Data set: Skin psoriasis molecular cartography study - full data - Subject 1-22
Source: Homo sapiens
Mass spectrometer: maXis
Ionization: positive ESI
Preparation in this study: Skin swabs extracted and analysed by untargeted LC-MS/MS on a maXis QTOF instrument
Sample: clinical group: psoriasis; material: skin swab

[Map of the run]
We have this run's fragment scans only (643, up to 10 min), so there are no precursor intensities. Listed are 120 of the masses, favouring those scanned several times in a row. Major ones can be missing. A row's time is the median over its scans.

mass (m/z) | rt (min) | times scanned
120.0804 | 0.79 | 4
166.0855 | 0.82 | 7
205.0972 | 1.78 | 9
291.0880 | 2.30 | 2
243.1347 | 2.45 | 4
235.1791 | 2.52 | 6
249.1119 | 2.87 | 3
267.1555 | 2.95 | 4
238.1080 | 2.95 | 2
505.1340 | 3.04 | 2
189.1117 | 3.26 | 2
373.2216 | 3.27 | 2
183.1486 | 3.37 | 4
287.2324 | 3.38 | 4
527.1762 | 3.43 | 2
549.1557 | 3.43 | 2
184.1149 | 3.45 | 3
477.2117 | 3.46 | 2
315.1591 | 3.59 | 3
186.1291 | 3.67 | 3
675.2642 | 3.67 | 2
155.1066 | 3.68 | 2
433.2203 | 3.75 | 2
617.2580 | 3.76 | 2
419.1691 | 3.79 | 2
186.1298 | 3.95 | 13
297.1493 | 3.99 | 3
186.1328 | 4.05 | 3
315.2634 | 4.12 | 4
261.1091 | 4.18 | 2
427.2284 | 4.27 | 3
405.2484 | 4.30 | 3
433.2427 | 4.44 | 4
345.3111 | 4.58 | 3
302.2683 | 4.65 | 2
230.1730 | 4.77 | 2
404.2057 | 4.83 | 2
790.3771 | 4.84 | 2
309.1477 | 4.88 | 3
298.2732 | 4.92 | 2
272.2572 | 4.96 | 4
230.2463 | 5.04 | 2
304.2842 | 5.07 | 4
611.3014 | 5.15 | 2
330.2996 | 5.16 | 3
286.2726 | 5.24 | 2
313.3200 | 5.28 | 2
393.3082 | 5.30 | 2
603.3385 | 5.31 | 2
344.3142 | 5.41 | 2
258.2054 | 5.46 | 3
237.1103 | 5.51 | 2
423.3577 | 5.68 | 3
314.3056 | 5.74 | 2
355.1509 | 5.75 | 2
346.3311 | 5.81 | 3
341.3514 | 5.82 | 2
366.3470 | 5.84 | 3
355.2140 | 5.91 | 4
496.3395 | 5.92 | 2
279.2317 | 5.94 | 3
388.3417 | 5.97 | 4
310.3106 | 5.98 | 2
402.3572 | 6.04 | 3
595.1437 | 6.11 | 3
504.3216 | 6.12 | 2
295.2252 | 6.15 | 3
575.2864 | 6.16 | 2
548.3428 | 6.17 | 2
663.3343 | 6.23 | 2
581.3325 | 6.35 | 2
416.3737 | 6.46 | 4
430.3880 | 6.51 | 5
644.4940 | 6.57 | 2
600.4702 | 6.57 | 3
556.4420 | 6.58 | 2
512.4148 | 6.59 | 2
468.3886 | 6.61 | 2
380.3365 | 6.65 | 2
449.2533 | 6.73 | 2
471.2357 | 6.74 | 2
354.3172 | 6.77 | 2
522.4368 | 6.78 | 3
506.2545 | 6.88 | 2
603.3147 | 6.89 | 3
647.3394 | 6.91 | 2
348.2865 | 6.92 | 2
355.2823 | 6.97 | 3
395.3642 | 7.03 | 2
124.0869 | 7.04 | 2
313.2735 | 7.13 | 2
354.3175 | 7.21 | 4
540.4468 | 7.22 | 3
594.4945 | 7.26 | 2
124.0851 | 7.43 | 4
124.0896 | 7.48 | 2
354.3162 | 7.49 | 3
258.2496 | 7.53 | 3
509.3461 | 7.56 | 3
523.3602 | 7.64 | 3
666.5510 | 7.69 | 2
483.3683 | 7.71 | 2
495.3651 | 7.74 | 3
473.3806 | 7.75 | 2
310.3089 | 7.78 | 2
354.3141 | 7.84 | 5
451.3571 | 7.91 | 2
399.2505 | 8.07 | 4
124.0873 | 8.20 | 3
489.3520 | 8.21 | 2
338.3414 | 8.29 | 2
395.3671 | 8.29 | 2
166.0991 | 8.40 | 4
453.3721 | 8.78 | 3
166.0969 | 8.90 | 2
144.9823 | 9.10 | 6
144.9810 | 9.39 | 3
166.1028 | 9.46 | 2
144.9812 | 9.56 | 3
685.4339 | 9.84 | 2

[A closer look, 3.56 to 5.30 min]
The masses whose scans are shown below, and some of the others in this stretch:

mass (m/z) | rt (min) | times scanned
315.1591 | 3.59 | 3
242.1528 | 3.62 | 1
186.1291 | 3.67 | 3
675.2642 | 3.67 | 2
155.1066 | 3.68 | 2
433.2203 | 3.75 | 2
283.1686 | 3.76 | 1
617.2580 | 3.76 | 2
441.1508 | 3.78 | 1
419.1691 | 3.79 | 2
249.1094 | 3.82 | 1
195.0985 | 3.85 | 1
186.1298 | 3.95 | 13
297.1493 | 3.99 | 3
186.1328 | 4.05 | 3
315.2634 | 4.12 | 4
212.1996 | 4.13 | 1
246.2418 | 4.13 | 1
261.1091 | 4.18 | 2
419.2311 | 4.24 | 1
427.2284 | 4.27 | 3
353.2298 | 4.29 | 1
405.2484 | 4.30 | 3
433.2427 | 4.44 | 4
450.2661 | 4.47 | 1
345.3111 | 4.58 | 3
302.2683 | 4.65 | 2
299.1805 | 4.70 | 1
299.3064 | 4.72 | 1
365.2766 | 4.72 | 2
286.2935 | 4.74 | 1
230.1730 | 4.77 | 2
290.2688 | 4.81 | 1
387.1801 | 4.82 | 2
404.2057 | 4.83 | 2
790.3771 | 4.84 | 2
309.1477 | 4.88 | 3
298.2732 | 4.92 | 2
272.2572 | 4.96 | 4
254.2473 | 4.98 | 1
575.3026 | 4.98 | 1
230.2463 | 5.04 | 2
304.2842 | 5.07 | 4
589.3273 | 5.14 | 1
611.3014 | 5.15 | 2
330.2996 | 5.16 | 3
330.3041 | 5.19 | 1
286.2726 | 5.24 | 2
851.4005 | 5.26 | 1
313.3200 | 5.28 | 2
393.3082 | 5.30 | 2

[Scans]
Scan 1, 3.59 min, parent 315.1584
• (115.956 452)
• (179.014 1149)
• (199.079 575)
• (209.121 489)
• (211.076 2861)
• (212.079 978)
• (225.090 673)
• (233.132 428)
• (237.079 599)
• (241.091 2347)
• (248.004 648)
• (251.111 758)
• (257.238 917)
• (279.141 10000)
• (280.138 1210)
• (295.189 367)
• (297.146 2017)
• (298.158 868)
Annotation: Likely formula C19H22O4 ([M+H]+, ion C19H23O4+).

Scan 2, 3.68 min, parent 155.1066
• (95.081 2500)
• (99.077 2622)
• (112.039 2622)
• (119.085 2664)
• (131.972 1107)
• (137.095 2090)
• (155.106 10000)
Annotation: Composition C9H15O2+; not identified further. A better scan would help confirm this.

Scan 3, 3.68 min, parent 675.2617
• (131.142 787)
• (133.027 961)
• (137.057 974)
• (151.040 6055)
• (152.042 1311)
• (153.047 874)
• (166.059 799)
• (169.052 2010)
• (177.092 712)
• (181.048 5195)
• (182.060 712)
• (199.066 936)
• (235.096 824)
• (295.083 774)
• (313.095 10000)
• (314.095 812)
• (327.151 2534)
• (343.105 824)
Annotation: Tentative composition C34H43O14+. A better scan would help confirm this. Some main peaks are unassigned, so the spectrum may be mixed.

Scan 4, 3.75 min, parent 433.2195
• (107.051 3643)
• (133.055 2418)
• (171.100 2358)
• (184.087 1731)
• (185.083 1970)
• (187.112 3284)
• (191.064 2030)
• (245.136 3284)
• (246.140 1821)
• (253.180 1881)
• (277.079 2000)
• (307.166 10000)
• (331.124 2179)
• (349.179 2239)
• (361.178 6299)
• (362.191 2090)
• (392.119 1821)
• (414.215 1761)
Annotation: Tentative composition C24H33O7+. A better scan would help confirm this. Some main peaks are unassigned, so the spectrum may be mixed.

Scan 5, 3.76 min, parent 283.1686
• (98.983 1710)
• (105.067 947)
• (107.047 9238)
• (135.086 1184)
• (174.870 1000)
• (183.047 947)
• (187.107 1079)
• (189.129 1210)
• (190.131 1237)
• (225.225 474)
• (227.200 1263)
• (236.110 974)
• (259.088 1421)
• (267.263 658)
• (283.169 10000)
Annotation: Tentative composition C19H23O2+. A better scan would help confirm this. Some main peaks are unassigned, so the spectrum may be mixed.

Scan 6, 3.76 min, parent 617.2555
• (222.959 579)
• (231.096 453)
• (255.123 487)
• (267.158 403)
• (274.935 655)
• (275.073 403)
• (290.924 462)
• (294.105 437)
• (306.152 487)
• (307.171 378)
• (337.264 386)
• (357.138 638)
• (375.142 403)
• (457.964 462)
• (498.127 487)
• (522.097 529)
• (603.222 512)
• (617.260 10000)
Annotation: Tentative composition C30H42NaO12+. A better scan would help confirm this.

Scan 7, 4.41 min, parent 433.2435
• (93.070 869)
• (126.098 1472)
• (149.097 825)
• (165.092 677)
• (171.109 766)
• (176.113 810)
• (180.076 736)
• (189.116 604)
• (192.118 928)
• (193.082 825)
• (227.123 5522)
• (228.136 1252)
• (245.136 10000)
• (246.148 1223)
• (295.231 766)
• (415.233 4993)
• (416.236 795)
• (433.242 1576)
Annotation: Composition C21H37O9+; not identified further. A better scan would help confirm this. Some main peaks are unassigned, so the spectrum may be mixed.

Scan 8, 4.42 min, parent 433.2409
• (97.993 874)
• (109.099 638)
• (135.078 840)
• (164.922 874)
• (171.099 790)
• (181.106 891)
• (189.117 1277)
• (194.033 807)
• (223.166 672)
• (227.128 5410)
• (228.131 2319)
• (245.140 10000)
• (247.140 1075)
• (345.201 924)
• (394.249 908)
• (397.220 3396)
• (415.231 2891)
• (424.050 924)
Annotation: Tentative composition C21H37O9+. A better scan would help confirm this.

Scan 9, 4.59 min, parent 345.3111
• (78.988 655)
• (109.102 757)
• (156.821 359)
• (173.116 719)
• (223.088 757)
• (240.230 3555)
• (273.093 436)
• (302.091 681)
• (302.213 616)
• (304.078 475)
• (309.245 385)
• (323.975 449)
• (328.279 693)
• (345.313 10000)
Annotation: Tentative composition C19H41N2O3+.

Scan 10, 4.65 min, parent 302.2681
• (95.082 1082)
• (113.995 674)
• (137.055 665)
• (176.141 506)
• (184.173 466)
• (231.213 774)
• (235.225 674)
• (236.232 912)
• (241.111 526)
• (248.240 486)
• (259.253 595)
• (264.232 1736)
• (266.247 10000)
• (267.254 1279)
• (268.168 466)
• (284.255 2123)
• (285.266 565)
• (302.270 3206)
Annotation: Tentative composition C17H36NO3+. A better scan would help confirm this. (p = 0.78).
Peak formulas, by exact mass: 266.247 = C17H32NO+; 302.270 = C17H36NO3+ (precursor)
Chance of each structure for C17H35NO3 [M+H]+: 2-dodecyl-5-(hydroxymethyl)pyrrolidine-3,4-diol, CCCCCCCCCCCCC1NC(CO)C(O)C1O (12%); 2-(hydroxymethyl)-6-undecylpiperidine-3,4-diol, CCCCCCCCCCCC1CC(O)C(O)C(CO)N1 (8%); 2-(1-hydroxytridecyl)pyrrolidine-3,4-diol, CCCCCCCCCCCCC(O)C1NCC(O)C1O (6%); 2-dodecylpiperidine-3,4,5-triol, CCCCCCCCCCCCC1NCC(O)C(O)C1O (4%); other (70%)

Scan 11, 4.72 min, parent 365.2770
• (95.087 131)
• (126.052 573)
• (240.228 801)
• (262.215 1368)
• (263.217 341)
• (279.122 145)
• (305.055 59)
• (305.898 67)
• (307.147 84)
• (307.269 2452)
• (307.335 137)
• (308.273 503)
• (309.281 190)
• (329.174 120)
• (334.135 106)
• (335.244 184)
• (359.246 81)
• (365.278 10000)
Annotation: Composition C19H38N2NaO3+; not identified further. A better scan would help confirm this.

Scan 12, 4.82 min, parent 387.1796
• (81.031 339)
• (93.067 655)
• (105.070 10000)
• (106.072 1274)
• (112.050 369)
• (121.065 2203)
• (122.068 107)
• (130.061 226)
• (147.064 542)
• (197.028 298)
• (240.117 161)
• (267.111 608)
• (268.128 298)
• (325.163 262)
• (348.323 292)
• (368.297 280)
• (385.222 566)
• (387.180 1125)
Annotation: Likely formula C22H26O6 ([M+H]+, ion C22H27O6+). A better scan would help confirm this. (p = 0.77).
Peak formulas, by exact mass: 105.070 = C8H9+; 121.065 = C8H9O+; 147.064 = C6H11O4+; 387.180 = C22H27O6+ (precursor)
Chance of each structure for C22H26O6 [M+H]+: Cc1ccc(C2OC3COC(c4ccc(C)cc4)OC3C(C(O)CO)O2)cc1 (42%); Cc1ccccc1C1OC2COC(c3ccccc3C)OC2C(C(O)CO)O1 (6%); Cc1ccc(C2OCC(C3OC(c4ccc(C)cc4)OC3C(O)CO)O2)cc1 (3%); Cc1ccc(C2OCC(C(O)C(O)C3COC(c4ccc(C)cc4)O3)O2)cc1 (3%); other (46%)

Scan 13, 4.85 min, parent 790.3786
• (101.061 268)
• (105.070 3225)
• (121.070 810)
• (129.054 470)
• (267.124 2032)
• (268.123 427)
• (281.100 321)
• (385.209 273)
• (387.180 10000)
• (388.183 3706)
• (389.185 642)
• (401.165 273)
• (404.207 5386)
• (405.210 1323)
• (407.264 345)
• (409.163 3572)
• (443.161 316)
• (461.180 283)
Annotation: Elutes with scan 12, and together they fit one molecule, C22H26O6, as [M+H]+ there and [2M+NH4]+ here. The ion is then C44H56NO12+.
Peak formulas, by exact mass: 105.070 = C8H9+; 129.054 = C6H9O3+; 267.124 = C14H19O5+; 387.180 = C22H27O6+; 404.207 = C22H30NO6+; 409.163 = C24H25O6+

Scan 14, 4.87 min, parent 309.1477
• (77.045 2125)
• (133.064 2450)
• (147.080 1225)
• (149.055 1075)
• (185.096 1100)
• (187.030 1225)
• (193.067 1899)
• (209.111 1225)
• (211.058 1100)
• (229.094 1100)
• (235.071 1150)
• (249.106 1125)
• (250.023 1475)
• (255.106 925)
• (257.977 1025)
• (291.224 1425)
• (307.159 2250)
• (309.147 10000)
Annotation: Tentative composition C20H21O3+. A better scan would help confirm this. Some main peaks are unassigned, so the spectrum may be mixed.

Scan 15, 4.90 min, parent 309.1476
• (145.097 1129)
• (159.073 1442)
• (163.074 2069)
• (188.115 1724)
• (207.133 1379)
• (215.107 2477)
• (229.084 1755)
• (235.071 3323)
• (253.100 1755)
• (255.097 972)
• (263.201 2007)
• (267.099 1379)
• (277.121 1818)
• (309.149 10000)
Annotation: Tentative composition C20H21O3+. A better scan would help confirm this.

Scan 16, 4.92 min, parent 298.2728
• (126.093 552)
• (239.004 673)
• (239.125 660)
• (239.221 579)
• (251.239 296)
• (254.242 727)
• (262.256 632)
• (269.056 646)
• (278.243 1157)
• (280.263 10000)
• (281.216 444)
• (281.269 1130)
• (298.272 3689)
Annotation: Composition C18H36NO2+; not identified further. A better scan would help confirm this. (p = 0.96).
Peak formulas, by exact mass: 280.263 = C18H34NO+; 298.272 = C18H36NO2+ (precursor)
Chance of each structure for C18H35NO2 [M+H]+: 3-dehydrosphingosine, CCCCCCCCCCCCCC=CC(=O)C(N)CO (11%); Cassine, CC(=O)CCCCCCCCCCC1CCC(O)C(C)N1 (6%); other (83%)

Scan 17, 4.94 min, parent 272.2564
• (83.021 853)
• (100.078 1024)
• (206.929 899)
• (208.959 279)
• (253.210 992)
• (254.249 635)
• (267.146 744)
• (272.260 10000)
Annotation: Tentative composition C16H34NO2+. A better scan would help confirm this.

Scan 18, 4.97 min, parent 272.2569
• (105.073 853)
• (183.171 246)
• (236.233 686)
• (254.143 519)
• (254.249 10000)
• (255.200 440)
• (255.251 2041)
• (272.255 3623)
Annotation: Composition C16H34NO2+; not identified further. A better scan would help confirm this. (p = 0.97).
Peak formulas, by exact mass: 254.249 = C16H32NO+; 272.255 = C16H34NO2+ (precursor)
Chance of each structure for C16H33NO2 [M+H]+: 3-dehydrohexadecasphinganine, CCCCCCCCCCCCCC(=O)C(N)CO (18%); other (82%)

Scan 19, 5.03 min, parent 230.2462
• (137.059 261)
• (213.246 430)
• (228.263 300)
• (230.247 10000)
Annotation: Composition C14H32NO+; not identified further. A better scan would help confirm this.

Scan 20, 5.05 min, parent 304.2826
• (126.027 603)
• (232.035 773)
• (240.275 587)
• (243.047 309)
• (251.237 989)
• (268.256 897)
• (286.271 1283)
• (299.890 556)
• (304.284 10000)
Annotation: Tentative composition C17H38NO3+. A better scan would help confirm this.

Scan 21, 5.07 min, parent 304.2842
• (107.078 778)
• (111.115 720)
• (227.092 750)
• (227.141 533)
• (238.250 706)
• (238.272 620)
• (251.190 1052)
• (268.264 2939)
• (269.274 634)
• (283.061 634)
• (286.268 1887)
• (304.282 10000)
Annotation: Tentative composition C17H38NO3+.

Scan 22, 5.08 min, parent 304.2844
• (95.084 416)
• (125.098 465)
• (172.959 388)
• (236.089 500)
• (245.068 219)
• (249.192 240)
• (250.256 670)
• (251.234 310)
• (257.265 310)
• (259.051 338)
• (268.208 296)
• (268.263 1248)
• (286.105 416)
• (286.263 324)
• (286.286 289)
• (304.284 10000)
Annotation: Tentative composition C17H38NO3+.

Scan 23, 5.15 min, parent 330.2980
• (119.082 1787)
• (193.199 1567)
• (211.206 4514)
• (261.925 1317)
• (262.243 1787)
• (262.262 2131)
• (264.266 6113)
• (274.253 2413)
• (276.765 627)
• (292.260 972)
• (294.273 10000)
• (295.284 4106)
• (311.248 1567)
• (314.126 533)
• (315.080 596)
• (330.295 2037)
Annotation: Composition C19H40NO3+; not identified further. A better scan would help confirm this.

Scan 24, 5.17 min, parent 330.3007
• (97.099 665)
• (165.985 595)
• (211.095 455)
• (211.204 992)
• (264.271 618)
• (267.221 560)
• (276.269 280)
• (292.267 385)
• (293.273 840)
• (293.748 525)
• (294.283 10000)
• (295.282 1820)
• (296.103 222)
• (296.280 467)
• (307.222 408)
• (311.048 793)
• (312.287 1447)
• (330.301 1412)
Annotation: Composition C19H40NO3+; not identified further. A better scan would help confirm this.

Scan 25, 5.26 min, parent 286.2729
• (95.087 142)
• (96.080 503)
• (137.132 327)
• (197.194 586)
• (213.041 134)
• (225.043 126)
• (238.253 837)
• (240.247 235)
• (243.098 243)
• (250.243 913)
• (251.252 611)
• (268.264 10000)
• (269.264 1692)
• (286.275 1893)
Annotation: [M+H]+ of C17H35NO2; a weak lead is 1-aminoheptadec-3-ene-1,2-diol, CCCCCCCCCCCCCC=CC(O)C(N)O or something close to it. (p = 0.51).
Peak formulas, by exact mass: 96.080 = C6H10N+; 238.253 = C16H32N+; 268.264 = C17H34NO+; 286.275 = C17H36NO2+ (precursor)

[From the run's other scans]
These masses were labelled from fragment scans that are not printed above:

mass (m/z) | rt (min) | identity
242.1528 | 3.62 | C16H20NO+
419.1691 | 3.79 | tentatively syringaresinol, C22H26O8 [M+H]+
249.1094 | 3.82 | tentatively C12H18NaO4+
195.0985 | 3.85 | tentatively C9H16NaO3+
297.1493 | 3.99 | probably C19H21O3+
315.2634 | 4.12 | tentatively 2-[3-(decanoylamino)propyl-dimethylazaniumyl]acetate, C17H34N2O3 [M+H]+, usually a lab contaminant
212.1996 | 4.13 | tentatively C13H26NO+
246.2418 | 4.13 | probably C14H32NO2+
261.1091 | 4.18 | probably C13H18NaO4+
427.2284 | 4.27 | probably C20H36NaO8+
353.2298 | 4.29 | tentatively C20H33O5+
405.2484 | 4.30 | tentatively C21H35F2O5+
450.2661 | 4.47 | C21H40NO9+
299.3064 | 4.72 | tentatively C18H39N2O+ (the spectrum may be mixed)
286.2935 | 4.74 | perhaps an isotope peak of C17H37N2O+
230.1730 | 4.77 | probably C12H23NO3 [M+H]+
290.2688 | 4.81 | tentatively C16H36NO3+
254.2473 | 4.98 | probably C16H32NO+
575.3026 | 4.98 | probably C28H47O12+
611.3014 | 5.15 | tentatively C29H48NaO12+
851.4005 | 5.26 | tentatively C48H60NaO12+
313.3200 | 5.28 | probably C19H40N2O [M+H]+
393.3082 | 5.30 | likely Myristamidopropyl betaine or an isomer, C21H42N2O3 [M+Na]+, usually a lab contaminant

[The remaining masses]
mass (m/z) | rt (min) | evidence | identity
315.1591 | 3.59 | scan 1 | probably C19H22O4 [M+H]+
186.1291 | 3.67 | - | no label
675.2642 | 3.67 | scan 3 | tentatively C34H43O14+ (the spectrum may be mixed)
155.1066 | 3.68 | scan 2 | probably C9H15O2+
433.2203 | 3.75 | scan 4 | tentatively C24H33O7+ (the spectrum may be mixed)
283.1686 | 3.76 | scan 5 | tentatively C19H23O2+ (the spectrum may be mixed)
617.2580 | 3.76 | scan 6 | tentatively C30H42NaO12+
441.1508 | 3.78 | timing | probably [M+Na]+ of the molecule that gives 419.1691 (tentatively syringaresinol)
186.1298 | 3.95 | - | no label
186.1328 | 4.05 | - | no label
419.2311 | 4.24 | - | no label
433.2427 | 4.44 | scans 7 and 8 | probably C21H37O9+ (the spectrum may be mixed)
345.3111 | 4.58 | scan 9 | tentatively C19H41N2O3+
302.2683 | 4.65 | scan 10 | tentatively C17H36NO3+
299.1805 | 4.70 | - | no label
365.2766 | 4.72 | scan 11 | probably C19H38N2NaO3+
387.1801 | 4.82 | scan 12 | probably C22H26O6 [M+H]+
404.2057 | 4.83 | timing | probably [M+NH4]+ of the molecule that gives 387.1801 (C22H26O6)
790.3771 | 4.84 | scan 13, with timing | probably [2M+NH4]+ of the molecule that gives 387.1801 (C22H26O6)
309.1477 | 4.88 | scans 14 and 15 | tentatively C20H21O3+ (the spectrum may be mixed)
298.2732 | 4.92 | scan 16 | probably C18H36NO2+
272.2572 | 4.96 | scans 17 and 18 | tentatively C16H34NO2+
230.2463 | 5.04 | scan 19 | probably C14H32NO+
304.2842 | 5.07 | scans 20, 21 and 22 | tentatively C17H38NO3+
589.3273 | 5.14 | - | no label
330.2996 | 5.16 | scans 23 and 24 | probably C19H40NO3+
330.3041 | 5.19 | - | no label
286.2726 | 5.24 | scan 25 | tentatively 1-aminoheptadec-3-ene-1,2-diol or an isomer, C17H35NO2 [M+H]+

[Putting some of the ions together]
- At 3.79 min, 2 masses probably come from one molecule, tentatively syringaresinol (C22H26O8): 419.1691 [M+H]+ and 441.1508 [M+Na]+.
- At 4.82 min, 3 masses probably come from one molecule, C22H26O6: 387.1801 [M+H]+, 404.2057 [M+NH4]+ and 790.3771 [2M+NH4]+.